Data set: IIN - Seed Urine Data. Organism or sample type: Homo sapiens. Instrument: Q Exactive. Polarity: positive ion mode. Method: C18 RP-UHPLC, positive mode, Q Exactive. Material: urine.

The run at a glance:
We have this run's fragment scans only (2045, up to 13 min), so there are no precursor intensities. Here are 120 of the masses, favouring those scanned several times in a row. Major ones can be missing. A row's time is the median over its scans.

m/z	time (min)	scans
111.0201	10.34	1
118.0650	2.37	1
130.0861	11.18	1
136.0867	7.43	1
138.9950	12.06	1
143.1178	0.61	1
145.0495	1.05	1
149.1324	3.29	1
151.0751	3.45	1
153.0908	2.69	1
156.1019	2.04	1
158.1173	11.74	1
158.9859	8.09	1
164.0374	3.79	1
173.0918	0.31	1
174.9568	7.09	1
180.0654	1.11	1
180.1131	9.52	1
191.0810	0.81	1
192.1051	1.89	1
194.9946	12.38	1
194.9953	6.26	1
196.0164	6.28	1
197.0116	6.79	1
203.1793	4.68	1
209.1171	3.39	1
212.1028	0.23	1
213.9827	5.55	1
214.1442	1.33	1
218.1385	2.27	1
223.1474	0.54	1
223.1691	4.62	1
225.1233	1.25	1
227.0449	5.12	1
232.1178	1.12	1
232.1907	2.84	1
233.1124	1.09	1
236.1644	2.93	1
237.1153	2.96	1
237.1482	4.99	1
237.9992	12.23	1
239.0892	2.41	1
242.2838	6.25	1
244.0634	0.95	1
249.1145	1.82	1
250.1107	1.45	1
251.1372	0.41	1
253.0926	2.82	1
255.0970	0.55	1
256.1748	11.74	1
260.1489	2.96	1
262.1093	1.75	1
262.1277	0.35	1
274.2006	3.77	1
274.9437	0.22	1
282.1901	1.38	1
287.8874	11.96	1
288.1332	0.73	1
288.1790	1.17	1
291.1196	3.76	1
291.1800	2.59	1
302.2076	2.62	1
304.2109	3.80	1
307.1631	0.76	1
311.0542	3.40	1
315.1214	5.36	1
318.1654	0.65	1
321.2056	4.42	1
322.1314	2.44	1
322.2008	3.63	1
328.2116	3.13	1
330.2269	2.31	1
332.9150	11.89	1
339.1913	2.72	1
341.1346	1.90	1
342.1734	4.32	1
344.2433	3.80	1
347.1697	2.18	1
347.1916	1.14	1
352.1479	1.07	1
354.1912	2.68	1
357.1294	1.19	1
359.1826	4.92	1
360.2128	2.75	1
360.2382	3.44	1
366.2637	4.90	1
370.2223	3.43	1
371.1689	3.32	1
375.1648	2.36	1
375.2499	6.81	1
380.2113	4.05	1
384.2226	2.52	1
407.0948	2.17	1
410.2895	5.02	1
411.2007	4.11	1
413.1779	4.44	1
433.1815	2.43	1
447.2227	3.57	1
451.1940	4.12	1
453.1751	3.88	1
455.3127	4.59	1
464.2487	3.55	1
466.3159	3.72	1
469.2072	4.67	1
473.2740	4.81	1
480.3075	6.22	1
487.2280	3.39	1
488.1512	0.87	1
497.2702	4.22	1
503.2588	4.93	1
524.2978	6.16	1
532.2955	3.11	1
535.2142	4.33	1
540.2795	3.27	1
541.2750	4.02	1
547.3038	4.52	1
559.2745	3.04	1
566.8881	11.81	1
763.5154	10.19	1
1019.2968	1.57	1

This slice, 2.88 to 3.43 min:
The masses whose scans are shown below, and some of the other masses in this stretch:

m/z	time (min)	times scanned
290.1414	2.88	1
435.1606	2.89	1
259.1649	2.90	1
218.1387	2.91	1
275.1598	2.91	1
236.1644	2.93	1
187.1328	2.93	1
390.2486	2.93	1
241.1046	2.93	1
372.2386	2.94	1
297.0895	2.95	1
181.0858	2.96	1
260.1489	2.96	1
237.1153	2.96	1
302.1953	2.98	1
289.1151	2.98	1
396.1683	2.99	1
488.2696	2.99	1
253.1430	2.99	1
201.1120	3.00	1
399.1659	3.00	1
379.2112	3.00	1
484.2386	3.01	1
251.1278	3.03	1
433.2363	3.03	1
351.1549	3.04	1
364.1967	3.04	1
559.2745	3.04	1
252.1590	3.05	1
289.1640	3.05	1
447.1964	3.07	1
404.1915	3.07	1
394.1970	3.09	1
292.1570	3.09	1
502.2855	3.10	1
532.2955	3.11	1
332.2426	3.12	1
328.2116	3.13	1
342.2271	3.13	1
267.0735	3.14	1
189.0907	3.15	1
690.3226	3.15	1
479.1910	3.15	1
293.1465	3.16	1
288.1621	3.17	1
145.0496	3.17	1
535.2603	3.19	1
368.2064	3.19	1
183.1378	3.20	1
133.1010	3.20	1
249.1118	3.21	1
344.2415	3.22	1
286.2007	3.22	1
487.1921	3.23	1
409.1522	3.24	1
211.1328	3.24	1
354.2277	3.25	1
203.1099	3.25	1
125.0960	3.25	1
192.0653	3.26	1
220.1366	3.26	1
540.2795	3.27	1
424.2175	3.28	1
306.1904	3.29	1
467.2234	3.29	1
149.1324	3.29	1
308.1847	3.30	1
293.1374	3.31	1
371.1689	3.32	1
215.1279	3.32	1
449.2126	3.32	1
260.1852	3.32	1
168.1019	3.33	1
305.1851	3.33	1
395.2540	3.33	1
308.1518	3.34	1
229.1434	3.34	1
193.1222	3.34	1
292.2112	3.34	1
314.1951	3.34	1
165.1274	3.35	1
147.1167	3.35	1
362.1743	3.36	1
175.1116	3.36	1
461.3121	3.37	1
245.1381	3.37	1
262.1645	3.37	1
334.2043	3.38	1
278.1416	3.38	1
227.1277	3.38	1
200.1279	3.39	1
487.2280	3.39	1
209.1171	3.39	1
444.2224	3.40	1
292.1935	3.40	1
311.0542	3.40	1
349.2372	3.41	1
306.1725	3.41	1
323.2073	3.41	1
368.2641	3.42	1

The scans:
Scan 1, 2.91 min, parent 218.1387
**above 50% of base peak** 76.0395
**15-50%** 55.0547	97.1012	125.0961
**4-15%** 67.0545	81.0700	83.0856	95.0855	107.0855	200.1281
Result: Composition C10H20NO4+; not identified further. Confidence 1.00.
Annotated peaks:
200.1281 C10H18NO3+ loss of H2O
125.0961 C8H13O+ loss of C2H7NO3
107.0855 C8H11+
97.1012 C7H13+
95.0855 C7H11+
83.0856 C6H11+
81.0700 C6H9+
76.0395 C2H6NO2+
67.0545 C5H7+
55.0547 C4H7+

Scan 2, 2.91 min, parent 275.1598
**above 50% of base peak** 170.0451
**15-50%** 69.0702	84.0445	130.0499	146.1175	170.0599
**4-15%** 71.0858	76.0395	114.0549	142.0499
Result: Best ion formula, uncertain: C12H23N2O5+. Another ion of the same compound would help confirm this. Some main peaks are unassigned, so the spectrum may be mixed.

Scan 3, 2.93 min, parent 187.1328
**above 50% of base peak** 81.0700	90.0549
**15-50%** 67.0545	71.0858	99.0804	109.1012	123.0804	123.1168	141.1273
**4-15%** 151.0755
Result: Composition C10H19O3+; not identified further. Confidence 1.00.
Annotated peaks:
141.1273 C9H17O+ loss of CH2O2
123.1168 C9H15+ loss of CH2O2 + H2O
123.0804 C8H11O+
109.1012 C8H13+ loss of C2H6O3
99.0804 C6H11O+ loss of C4H8O2
81.0700 C6H9+
71.0858 C5H11+
67.0545 C5H7+

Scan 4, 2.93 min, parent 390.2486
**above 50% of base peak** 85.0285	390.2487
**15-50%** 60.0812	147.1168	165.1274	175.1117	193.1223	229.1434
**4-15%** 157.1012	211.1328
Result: Ion C19H36NO7+, likely [M+H]+ of C19H35NO7; structure open. Confidence 0.98.
Annotated peaks:
390.2487 C19H36NO7+ precursor
229.1434 C12H21O4+
211.1328 C12H19O3+
193.1223 C12H17O2+
175.1117 C12H15O+
165.1274 C11H17O+
157.1012 C12H13+
147.1168 C11H15+
85.0285 C4H5O2+
60.0812 C3H10N+

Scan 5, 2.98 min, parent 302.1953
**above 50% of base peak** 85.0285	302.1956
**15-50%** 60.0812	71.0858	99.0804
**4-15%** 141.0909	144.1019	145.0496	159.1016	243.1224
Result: acylcarnitine; CAR 8:1;O; C15H27NO5; [M+H]+. Only the carbons, unsaturation and extra oxygens of the chain are known.
Annotated peaks:
302.1956 C15H28NO5+ precursor
243.1224 C12H19O5+ loss of C3H9N
159.1016 C8H15O3+
145.0496 C6H9O4+
144.1019 C7H14NO2+
141.0909 C8H13O2+
99.0804 C6H11O+
85.0285 C4H5O2+
71.0858 C5H11+
60.0812 C3H10N+

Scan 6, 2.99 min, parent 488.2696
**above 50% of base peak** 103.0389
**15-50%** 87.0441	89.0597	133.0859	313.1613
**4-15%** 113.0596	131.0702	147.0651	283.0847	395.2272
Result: Ion C20H42NO12+, likely [M+NH4]+ of C20H38O12; structure open. Confidence 0.92.
Annotated peaks:
395.2272 C18H35O9+ loss of C2H7NO3
147.0651 C6H11O4+
133.0859 C6H13O3+
131.0702 C6H11O3+
113.0596 C6H9O2+
103.0389 C4H7O3+
89.0597 C4H9O2+
87.0441 C4H7O2+
Possible structures for C20H38O12 [M+NH4]+ (probability):
COC(=O)CCOCCOCCOCCOCCOCCOCCOCCOCC(=O)O 24%
CC(=O)OCCOCCOCCOCCOCCOCCOCCOCCOCC(=O)O 17%
O=CCOCCOCCOCCOCCOCCOCCOCCOCCOCC(=O)O (in silico) 3%
something else 56%

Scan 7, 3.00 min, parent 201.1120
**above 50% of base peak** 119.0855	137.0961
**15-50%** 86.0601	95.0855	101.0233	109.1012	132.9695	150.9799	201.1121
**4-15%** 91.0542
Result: Ion C10H17O4+, likely [M+H]+ of C10H16O4; structure open. Confidence 0.93.
Annotated peaks:
201.1121 C10H17O4+ precursor
137.0961 C9H13O+ loss of CH2O2 + H2O
119.0855 C9H11+
109.1012 C8H13+ loss of C2H4O4
101.0233 C4H5O3+
95.0855 C7H11+
91.0542 C7H7+

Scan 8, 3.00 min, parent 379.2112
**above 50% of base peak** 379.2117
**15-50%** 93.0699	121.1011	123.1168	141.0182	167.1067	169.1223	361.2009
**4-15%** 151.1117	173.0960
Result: Ion C21H31O6+, likely [M+H]+ of C21H30O6; structure open. Confidence 0.85.
Annotated peaks:
379.2117 C21H31O6+ precursor
361.2009 C21H29O5+ loss of H2O
173.0960 C12H13O+
169.1223 C10H17O2+
167.1067 C10H15O2+
151.1117 C10H15O+
141.0182 C6H5O4+
123.1168 C9H15+
121.1011 C9H13+
93.0699 C7H9+
Possible structures for C21H30O6 [M+H]+ (probability):
6-beta-Hydroxycortisol, CC12CCC(=O)C=C1C(O)CC1C2C(O)CC2(C)C1CCC2(O)C(=O)CO 21%
something else 79%

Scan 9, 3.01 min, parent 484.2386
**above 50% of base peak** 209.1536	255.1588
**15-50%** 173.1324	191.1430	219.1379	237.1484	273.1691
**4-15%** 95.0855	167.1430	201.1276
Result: Ion C20H38NO12+, likely [M+NH4]+ of C20H34O12; structure open. Confidence 0.94. Likely class: Fatty Acyls.
Annotated peaks:
273.1691 C14H25O5+
255.1588 C14H23O4+
237.1484 C14H21O3+
219.1379 C14H19O2+
209.1536 C13H21O2+
201.1276 C14H17O+
191.1430 C13H19O+
173.1324 C13H17+
167.1430 C11H19O+
95.0855 C7H11+

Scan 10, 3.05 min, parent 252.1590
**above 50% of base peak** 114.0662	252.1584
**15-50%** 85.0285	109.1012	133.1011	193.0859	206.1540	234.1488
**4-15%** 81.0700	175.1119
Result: Composition C14H22NO3+; not identified further. Confidence 0.98.
Annotated peaks:
252.1584 C14H22NO3+ precursor
234.1488 C14H20NO2+ loss of H2O
206.1540 C13H20NO+ loss of CH2O2
193.0859 C11H13O3+ loss of C3H9N
175.1119 C12H15O+ loss of C2H7NO2
133.1011 C10H13+
109.1012 C8H13+
85.0285 C4H5O2+
81.0700 C6H9+

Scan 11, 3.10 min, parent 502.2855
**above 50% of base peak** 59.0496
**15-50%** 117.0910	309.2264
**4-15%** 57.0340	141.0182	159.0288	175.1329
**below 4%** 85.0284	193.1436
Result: Ion C21H44NO12+, likely [M+NH4]+ of C21H40O12; structure open. Confidence 1.00.
Annotated peaks:
309.2264 C15H33O6+
175.1329 C9H19O3+
159.0288 C6H7O5+
141.0182 C6H5O4+
117.0910 C6H13O2+
59.0496 C3H7O+
57.0340 C3H5O+

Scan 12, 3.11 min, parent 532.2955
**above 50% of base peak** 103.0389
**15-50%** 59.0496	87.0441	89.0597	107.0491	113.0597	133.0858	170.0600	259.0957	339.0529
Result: Composition C22H46NO13+; not identified further. This scan alone may not settle the call. Confidence 0.94.
Annotated peaks:
259.0957 C15H15O4+
170.0600 C11H8NO+
133.0858 C6H13O3+
113.0597 C6H9O2+
107.0491 C7H7O+
103.0389 C4H7O3+
89.0597 C4H9O2+
87.0441 C4H7O2+
59.0496 C3H7O+

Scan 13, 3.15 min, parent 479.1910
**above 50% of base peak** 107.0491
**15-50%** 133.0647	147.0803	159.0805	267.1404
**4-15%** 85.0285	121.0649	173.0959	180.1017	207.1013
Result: Ion C24H31O10+, likely [M+H]+ of C24H30O10; structure open. Confidence 0.92.
Annotated peaks:
207.1013 C12H15O3+
173.0959 C12H13O+
159.0805 C11H11O+
147.0803 C10H11O+
133.0647 C9H9O+
121.0649 C8H9O+
107.0491 C7H7O+
85.0285 C4H5O2+
Possible structures for C24H30O10 [M+H]+ (probability):
Enterodiol glucuronide, O=C(O)C1OC(Oc2cccc(CC(CO)C(CO)Cc3cccc(O)c3)c2)C(O)C(O)C1O 11%
something else 89%

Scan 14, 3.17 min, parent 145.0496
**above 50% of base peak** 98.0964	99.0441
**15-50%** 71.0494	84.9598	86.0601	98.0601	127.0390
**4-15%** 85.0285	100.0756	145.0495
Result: Composition C6H9O4+; not identified further. Confidence 1.00.
Annotated peaks:
145.0495 C6H9O4+ precursor
127.0390 C6H7O3+ loss of H2O
99.0441 C5H7O2+ loss of CH2O2
85.0285 C4H5O2+ loss of C2H4O2
71.0494 C4H7O+ loss of C2H2O3

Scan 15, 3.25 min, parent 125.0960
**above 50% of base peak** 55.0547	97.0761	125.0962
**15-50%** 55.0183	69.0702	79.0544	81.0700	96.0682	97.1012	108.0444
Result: Composition C8H13O+; not identified further. Confidence 1.00.
Annotated peaks:
125.0962 C8H13O+ precursor
97.1012 C7H13+ loss of CO
81.0700 C6H9+ loss of C2H4O
79.0544 C6H7+ loss of C2H6O
69.0702 C5H9+ loss of C3H4O
55.0547 C4H7+ loss of C4H6O
55.0183 C3H3O+ loss of C5H10

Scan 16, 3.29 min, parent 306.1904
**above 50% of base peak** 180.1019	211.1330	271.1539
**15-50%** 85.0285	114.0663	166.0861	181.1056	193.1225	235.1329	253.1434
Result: Best ion formula, uncertain: C14H28NO6+. Another ion of the same compound would help confirm this. Confidence 0.80.
Annotated peaks:
271.1539 C14H23O5+ loss of H2O + NH3
253.1434 C14H21O4+ loss of 2 H2O + NH3
235.1329 C14H19O3+
211.1330 C12H19O3+
193.1225 C12H17O2+
166.0861 C9H12NO2+
85.0285 C4H5O2+

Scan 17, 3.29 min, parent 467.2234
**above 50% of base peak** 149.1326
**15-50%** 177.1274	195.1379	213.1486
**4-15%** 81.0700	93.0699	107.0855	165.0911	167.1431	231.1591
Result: Best ion formula, uncertain: C19H35N2O11+. Confidence 0.77.
Annotated peaks:
231.1591 C12H23O4+
213.1486 C12H21O3+
195.1379 C12H19O2+
177.1274 C12H17O+
167.1431 C11H19O+
165.0911 C10H13O2+
149.1326 C11H17+
107.0855 C8H11+
93.0699 C7H9+
81.0700 C6H9+

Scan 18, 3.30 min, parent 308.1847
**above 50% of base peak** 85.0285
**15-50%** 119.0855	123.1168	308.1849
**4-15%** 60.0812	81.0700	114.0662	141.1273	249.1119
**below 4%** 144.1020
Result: Best ion formula, uncertain: C17H26NO4+. Confidence 0.76.
Annotated peaks:
308.1849 C17H26NO4+ precursor
249.1119 C14H17O4+ loss of C3H9N
141.1273 C9H17O+
123.1168 C9H15+
119.0855 C9H11+
85.0285 C4H5O2+
81.0700 C6H9+
60.0812 C3H10N+

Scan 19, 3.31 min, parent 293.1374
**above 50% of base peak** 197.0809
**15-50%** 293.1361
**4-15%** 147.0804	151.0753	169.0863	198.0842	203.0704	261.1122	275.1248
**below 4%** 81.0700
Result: Best ion formula, uncertain: C16H21O5+. Another ion of the same compound would help confirm this. Confidence 0.60.
Annotated peaks:
293.1361 C16H21O5+ precursor
261.1122 C15H17O4+ loss of CH4O
203.0704 C12H11O3+ loss of C4H10O2
197.0809 C10H13O4+ loss of C6H8O
169.0863 C9H13O3+
151.0753 C9H11O2+
147.0804 C10H11O+

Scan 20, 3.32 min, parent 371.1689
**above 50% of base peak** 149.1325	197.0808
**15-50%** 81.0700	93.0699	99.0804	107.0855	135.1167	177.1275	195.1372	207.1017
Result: Composition C18H27O8+; not identified further. Another ion of the same compound would help confirm this. Confidence 0.94.
Annotated peaks:
207.1017 C12H15O3+
197.0808 C10H13O4+
195.1372 C12H19O2+
177.1275 C12H17O+
149.1325 C11H17+
135.1167 C10H15+
107.0855 C8H11+
99.0804 C6H11O+
93.0699 C7H9+
81.0700 C6H9+

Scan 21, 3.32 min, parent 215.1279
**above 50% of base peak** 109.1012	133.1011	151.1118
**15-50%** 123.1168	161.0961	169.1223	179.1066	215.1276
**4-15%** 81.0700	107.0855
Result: Tentatively the lipid FA 11:2;O2 (C11H18O4, [M+H]+). Confidence 0.60.
Annotated peaks:
215.1276 C11H19O4+ precursor
179.1066 C11H15O2+ loss of 2 H2O
169.1223 C10H17O2+ loss of CH2O2
161.0961 C11H13O+ loss of 3 H2O
151.1118 C10H15O+ loss of CH2O2 + H2O
133.1011 C10H13+
123.1168 C9H15+ loss of C2H4O4
109.1012 C8H13+
107.0855 C8H11+
81.0700 C6H9+

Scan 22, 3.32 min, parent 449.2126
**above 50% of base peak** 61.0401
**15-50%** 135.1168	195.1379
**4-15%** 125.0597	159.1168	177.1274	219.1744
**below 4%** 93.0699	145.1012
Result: Best ion formula, uncertain: C19H33N2O10+. Another ion of the same compound would help confirm this. Confidence 0.75.
Annotated peaks:
219.1744 C15H23O+
195.1379 C12H19O2+
177.1274 C12H17O+
159.1168 C12H15+
135.1168 C10H15+
125.0597 C7H9O2+

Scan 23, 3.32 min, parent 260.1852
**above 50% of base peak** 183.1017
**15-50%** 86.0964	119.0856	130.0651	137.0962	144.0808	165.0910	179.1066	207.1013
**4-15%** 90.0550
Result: Best ion formula, uncertain: C13H26NO4+. Confidence 0.76.
Annotated peaks:
183.1017 C10H15O3+
179.1066 C11H15O2+
165.0910 C10H13O2+
144.0808 C10H10N+
137.0962 C9H13O+
130.0651 C9H8N+
119.0856 C9H11+
90.0550 C3H8NO2+
86.0964 C5H12N+

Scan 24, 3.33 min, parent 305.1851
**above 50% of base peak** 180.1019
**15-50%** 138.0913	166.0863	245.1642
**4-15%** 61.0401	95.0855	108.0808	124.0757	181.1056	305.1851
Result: Composition C17H25N2O3+; not identified further. Confidence 0.98.
Annotated peaks:
305.1851 C17H25N2O3+ precursor
245.1642 C15H21N2O+ loss of C2H4O2
180.1019 C10H14NO2+
166.0863 C9H12NO2+
138.0913 C8H12NO+
124.0757 C7H10NO+
108.0808 C7H10N+
95.0855 C7H11+

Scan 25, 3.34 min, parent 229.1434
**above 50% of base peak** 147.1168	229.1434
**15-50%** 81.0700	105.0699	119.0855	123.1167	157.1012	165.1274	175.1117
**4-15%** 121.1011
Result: Lipid FA 12:2;O2 (C12H20O4, [M+H]+), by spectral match. Only the carbons, unsaturation and extra oxygens of the chain are known.
Annotated peaks:
229.1434 C12H21O4+ precursor
175.1117 C12H15O+ loss of 3 H2O
165.1274 C11H17O+ loss of CH2O2 + H2O
157.1012 C12H13+
147.1168 C11H15+
123.1167 C9H15+
121.1011 C9H13+
119.0855 C9H11+
105.0699 C8H9+
81.0700 C6H9+

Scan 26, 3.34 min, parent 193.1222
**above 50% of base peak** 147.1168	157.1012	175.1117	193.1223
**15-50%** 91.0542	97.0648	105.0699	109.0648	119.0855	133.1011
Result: Elutes with scan 25, and the two masses fit one molecule, C12H20O4, as [M+H]+ there and [M+H-2H2O]+ here. That would make the ion C12H17O2+.
Annotated peaks:
193.1223 C12H17O2+ precursor
175.1117 C12H15O+ loss of H2O
157.1012 C12H13+ loss of 2 H2O
147.1168 C11H15+ loss of CH2O2
133.1011 C10H13+ loss of C2H4O2
119.0855 C9H11+ loss of C3H6O2
109.0648 C7H9O+ loss of C5H8O
105.0699 C8H9+ loss of C4H8O2
97.0648 C6H9O+ loss of C6H8O
91.0542 C7H7+

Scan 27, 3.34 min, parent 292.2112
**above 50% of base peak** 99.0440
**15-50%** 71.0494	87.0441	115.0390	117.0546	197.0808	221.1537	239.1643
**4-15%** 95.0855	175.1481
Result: Tentatively the lipid FA 14:1;O3 (C14H26O5, [M+NH4]+). Confidence 0.70.
Annotated peaks:
239.1643 C14H23O3+ loss of 2 H2O + NH3
221.1537 C14H21O2+
175.1481 C13H19+
117.0546 C5H9O3+
115.0390 C5H7O3+
99.0440 C5H7O2+
95.0855 C7H11+
87.0441 C4H7O2+
71.0494 C4H7O+

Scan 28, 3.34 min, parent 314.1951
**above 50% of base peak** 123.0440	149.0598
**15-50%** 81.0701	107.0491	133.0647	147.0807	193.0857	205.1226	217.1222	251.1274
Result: Best ion formula, uncertain: C14H29NNaO5+. Another ion of the same compound would help confirm this. Confidence 0.82.
Annotated peaks:
205.1226 C13H17O2+
149.0598 C9H9O2+
147.0807 C10H11O+
133.0647 C9H9O+
123.0440 C7H7O2+
107.0491 C7H7O+
81.0701 C6H9+

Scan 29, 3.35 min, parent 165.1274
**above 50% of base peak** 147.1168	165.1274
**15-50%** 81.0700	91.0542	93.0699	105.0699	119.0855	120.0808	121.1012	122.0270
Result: The ion is best explained as C11H17O+.
Annotated peaks:
165.1274 C11H17O+ precursor
147.1168 C11H15+ loss of H2O
121.1012 C9H13+ loss of C2H4O
119.0855 C9H11+ loss of C2H6O
105.0699 C8H9+ loss of C3H8O
93.0699 C7H9+ loss of C4H8O
91.0542 C7H7+ loss of C4H10O
81.0700 C6H9+ loss of C5H8O

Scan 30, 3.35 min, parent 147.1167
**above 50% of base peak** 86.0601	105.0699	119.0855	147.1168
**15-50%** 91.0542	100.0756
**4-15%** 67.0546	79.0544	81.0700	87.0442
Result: Composition C11H15+; not identified further. This scan alone may not settle the call. Confidence 0.98.
Annotated peaks:
147.1168 C11H15+ precursor
119.0855 C9H11+ loss of C2H4
105.0699 C8H9+ loss of C3H6
91.0542 C7H7+ loss of C4H8
81.0700 C6H9+ loss of C5H6
79.0544 C6H7+ loss of C5H8
67.0546 C5H7+ loss of C6H8

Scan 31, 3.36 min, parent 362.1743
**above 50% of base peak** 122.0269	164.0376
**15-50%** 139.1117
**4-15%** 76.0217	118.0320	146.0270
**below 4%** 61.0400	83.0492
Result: Ranked ion formulas (unconfirmed): C15H28N3O5S+, score 0.42. Small ions: 139.1117 C9H15O+.

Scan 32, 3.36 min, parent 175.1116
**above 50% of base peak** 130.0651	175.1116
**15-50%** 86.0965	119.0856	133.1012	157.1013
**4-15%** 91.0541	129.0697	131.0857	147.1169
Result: Neutral losses: H2O to 157.1013, CO to 147.1169, C2H2O to 133.1012, C2H6O to 129.0697. Small ions: 157.1013 C12H13+, 147.1169 C11H15+, 133.1012 C10H13+, 131.0857 C10H11+, 130.0651 C9H8N+, 129.0697 C10H9+, 119.0856 C9H11+, 91.0541 C7H7+.

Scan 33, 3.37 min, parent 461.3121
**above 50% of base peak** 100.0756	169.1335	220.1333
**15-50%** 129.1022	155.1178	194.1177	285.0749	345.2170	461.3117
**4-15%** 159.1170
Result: Ranked ion formulas (unconfirmed): C25H41N4O4+, score 0.25. Small ions: 169.1335 C9H17N2O+, 159.1170 C12H15+, 155.1178 C8H15N2O+, 129.1022 C6H13N2O+, 100.0756 C5H10NO+.

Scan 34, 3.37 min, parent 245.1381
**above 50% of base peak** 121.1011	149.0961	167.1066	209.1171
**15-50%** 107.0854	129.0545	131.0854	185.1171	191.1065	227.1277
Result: Ion C12H21O5+, likely [M+H]+ of C12H20O5; structure open. Confidence 0.92.
Annotated peaks:
227.1277 C12H19O4+ loss of H2O
209.1171 C12H17O3+ loss of 2 H2O
191.1065 C12H15O2+ loss of 3 H2O
185.1171 C10H17O3+ loss of C2H4O2
167.1066 C10H15O2+ loss of C2H6O3
149.0961 C10H13O+
131.0854 C10H11+
129.0545 C6H9O3+
121.1011 C9H13+
107.0854 C8H11+
Possible structures for C12H20O5 [M+H]+ (probability):
6-[5-(carboxymethyl)oxolan-2-yl]hexanoic acid, O=C(O)CCCCCC1CCC(CC(=O)O)O1 11%
something else 89%

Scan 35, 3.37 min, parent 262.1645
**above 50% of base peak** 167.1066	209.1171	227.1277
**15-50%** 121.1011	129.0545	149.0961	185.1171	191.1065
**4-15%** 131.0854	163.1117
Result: Appears at about the same time as scan 34, and the two masses fit one molecule, C12H20O5, as [M+H]+ there and [M+NH4]+ here. That would make the ion C12H24NO5+.
Annotated peaks:
227.1277 C12H19O4+ loss of H2O + NH3
209.1171 C12H17O3+ loss of 2 H2O + NH3
191.1065 C12H15O2+
185.1171 C10H17O3+ loss of C2H7NO2
167.1066 C10H15O2+
163.1117 C11H15O+
149.0961 C10H13O+
131.0854 C10H11+
121.1011 C9H13+

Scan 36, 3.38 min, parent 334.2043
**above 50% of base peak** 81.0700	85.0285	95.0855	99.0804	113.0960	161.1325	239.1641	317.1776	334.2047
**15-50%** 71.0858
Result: Formula only (level 4): ion C16H32NO4S+; adduct uncertain.
Annotated peaks:
334.2047 C16H32NO4S+ precursor
317.1776 C16H29O4S+ loss of NH3
239.1641 C14H23O3+
161.1325 C12H17+
113.0960 C7H13O+
99.0804 C6H11O+
95.0855 C7H11+
85.0285 C4H5O2+
81.0700 C6H9+
71.0858 C5H11+

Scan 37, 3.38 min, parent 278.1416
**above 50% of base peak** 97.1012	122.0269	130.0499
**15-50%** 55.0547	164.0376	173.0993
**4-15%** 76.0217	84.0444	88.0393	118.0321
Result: Ion C12H24NO4S+, likely [M+H]+ of C12H23NO4S; structure open. Confidence 0.99.
Annotated peaks:
173.0993 C9H17OS+
164.0376 C5H10NO3S+
130.0499 C5H8NO3+
122.0269 C3H8NO2S+
118.0321 C4H8NOS+
97.1012 C7H13+
88.0393 C3H6NO2+
84.0444 C4H6NO+
76.0217 C2H6NS+
55.0547 C4H7+

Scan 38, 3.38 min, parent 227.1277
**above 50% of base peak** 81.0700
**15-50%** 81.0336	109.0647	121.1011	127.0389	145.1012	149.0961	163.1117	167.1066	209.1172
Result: Appears at about the same time as scan 34, and the two masses fit one molecule, C12H20O5, as [M+H]+ there and [M+H-H2O]+ here. That would make the ion C12H19O4+.
Annotated peaks:
209.1172 C12H17O3+ loss of H2O
167.1066 C10H15O2+ loss of C2H4O2
163.1117 C11H15O+ loss of CH2O2 + H2O
149.0961 C10H13O+ loss of C2H6O3
127.0389 C6H7O3+
121.1011 C9H13+
109.0647 C7H9O+
81.0700 C6H9+
81.0336 C5H5O+

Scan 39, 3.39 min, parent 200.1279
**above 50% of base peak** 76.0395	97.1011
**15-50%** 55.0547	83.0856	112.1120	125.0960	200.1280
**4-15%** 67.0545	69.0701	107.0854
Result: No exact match. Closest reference: 3-hydroxynonanoyl glycine, CCCCCCC(O)CC(=O)NCC(=O)O ([M+H-H2O]+ 214.1438), shifted by -14.0157 (-CH2). Ion formula C10H18NO3+. The link is tentative.
Annotated peaks:
200.1280 C10H18NO3+ precursor
125.0960 C8H13O+ loss of C2H5NO2
107.0854 C8H11+ loss of C2H7NO3
97.1011 C7H13+
83.0856 C6H11+
76.0395 C2H6NO2+
69.0701 C5H9+
67.0545 C5H7+
55.0547 C4H7+

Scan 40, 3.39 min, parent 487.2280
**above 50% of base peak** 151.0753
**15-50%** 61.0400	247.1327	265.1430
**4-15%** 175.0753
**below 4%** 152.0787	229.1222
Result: Ranked ion formulas (unconfirmed): C22H35N2O10+, score 0.52. Under C22H35N2O10+: fragments: 265.1430 C15H21O4+, 247.1327 C15H19O3+, 175.0753 C11H11O2+, 151.0753 C9H11O2+.

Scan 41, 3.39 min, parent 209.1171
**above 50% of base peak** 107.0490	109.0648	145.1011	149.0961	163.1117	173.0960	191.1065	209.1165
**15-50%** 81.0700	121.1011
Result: Appears at about the same time as scan 34, and the two masses fit one molecule, C12H20O5, as [M+H]+ there and [M+H-2H2O]+ here. The ion is then C12H17O3+.
Annotated peaks:
209.1165 C12H17O3+ precursor
191.1065 C12H15O2+ loss of H2O
173.0960 C12H13O+ loss of 2 H2O
163.1117 C11H15O+ loss of CH2O2
149.0961 C10H13O+ loss of C2H4O2
145.1011 C11H13+ loss of CH2O2 + H2O
121.1011 C9H13+ loss of C3H4O3
109.0648 C7H9O+
107.0490 C7H7O+
81.0700 C6H9+

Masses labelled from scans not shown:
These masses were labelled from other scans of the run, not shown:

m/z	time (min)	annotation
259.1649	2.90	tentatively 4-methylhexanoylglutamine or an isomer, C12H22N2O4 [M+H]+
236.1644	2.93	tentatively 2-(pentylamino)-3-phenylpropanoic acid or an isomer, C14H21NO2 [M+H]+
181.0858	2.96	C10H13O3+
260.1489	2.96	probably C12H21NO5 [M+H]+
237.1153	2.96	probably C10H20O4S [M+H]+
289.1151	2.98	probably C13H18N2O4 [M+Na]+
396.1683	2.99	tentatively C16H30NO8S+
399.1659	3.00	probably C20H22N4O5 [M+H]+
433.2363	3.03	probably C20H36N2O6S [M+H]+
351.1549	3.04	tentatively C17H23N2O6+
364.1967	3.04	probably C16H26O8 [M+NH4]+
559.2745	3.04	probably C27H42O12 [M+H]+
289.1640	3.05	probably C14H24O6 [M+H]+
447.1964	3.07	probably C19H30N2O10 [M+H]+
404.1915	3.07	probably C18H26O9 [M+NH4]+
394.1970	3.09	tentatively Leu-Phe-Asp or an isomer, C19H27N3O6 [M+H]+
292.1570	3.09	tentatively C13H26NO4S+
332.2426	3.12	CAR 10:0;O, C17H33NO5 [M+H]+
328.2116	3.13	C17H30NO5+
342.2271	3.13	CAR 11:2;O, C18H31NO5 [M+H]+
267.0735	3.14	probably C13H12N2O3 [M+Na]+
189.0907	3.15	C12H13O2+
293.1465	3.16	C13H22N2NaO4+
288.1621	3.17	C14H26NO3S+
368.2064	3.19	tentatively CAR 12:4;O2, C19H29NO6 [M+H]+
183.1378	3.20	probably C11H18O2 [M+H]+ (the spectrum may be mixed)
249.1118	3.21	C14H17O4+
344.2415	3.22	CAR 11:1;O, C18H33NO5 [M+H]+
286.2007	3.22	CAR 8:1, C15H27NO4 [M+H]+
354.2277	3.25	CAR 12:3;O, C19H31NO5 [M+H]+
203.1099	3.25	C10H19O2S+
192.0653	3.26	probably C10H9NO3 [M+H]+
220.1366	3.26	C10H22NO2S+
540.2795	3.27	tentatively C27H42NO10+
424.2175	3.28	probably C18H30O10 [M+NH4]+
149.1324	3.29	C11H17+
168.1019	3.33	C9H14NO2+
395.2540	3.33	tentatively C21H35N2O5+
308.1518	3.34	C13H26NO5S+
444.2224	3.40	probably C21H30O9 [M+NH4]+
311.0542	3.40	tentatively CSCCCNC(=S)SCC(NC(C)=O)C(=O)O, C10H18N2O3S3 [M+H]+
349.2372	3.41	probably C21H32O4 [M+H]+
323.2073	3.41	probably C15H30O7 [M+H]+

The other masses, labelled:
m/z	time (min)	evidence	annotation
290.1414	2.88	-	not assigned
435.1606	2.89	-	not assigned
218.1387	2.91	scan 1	C10H20NO4+
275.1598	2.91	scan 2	tentatively C12H23N2O5+ (the spectrum may be mixed)
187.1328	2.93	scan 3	C10H19O3+
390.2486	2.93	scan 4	probably C19H35NO7 [M+H]+
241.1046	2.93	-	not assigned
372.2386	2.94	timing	probably [M+H-H2O]+ of the molecule that gives 390.2486 (C19H35NO7)
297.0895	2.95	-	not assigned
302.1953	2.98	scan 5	CAR 8:1;O, C15H27NO5 [M+H]+
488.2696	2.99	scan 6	probably C20H38O12 [M+NH4]+
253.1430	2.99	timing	probably [M+H-2H2O]+ of the molecule that gives 289.1640 (C14H24O6)
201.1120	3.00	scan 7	probably C10H16O4 [M+H]+
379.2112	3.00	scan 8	probably C21H30O6 [M+H]+
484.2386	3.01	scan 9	probably C20H34O12 [M+NH4]+
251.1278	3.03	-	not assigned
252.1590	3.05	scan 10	C14H22NO3+
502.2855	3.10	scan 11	probably C21H40O12 [M+NH4]+
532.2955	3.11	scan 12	probably C22H46NO13+
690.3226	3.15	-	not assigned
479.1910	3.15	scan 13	probably C24H30O10 [M+H]+
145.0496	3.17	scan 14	C6H9O4+
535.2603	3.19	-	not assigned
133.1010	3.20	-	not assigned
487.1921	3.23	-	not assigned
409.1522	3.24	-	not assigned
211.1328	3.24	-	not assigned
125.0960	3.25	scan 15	C8H13O+
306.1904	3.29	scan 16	tentatively C14H28NO6+
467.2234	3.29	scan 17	tentatively C19H35N2O11+
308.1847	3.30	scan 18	tentatively C17H26NO4+
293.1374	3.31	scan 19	tentatively C16H21O5+
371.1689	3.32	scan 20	probably C18H27O8+
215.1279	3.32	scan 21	tentatively FA 11:2;O2, C11H18O4 [M+H]+
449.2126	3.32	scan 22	tentatively C19H33N2O10+
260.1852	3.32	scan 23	tentatively C13H26NO4+
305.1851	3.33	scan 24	C17H25N2O3+
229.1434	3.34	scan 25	putatively FA 12:2;O2, C12H20O4 [M+H]+
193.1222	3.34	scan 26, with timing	probably [M+H-2H2O]+ of the molecule that gives 229.1434 (putatively FA 12:2;O2)
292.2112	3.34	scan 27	tentatively FA 14:1;O3, C14H26O5 [M+NH4]+
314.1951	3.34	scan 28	tentatively C14H29NNaO5+
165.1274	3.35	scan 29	C11H17O+
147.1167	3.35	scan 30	probably C11H15+
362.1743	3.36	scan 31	not assigned
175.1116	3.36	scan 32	not assigned
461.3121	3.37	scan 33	not assigned
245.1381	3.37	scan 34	probably C12H20O5 [M+H]+
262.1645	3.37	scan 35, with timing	probably [M+NH4]+ of the molecule that gives 245.1381 (C12H20O5)
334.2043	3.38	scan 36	C16H32NO4S+
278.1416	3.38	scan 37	probably C12H23NO4S [M+H]+
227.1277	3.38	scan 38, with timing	probably [M+H-H2O]+ of the molecule that gives 245.1381 (C12H20O5)
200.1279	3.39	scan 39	C10H18NO3+
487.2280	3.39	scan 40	not assigned
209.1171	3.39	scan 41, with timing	probably [M+H-2H2O]+ of the molecule that gives 245.1381 (C12H20O5)
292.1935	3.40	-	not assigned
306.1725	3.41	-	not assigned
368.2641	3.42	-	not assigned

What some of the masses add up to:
- At 2.93 min, 2 masses probably come from one molecule, C19H35NO7: 390.2486 [M+H]+ and 372.2386 [M+H-H2O]+.
- At 3.05 min, 2 masses probably come from one molecule, C14H24O6: 289.1640 [M+H]+ and 253.1430 [M+H-2H2O]+.
- At 3.34 min, 2 masses probably come from one molecule, putatively FA 12:2;O2 (C12H20O4): 229.1434 [M+H]+ and 193.1222 [M+H-2H2O]+.
- At 3.37 min, 4 masses probably come from one molecule, C12H20O5: 245.1381 [M+H]+, 262.1645 [M+NH4]+, 227.1277 [M+H-H2O]+ and 209.1171 [M+H-2H2O]+.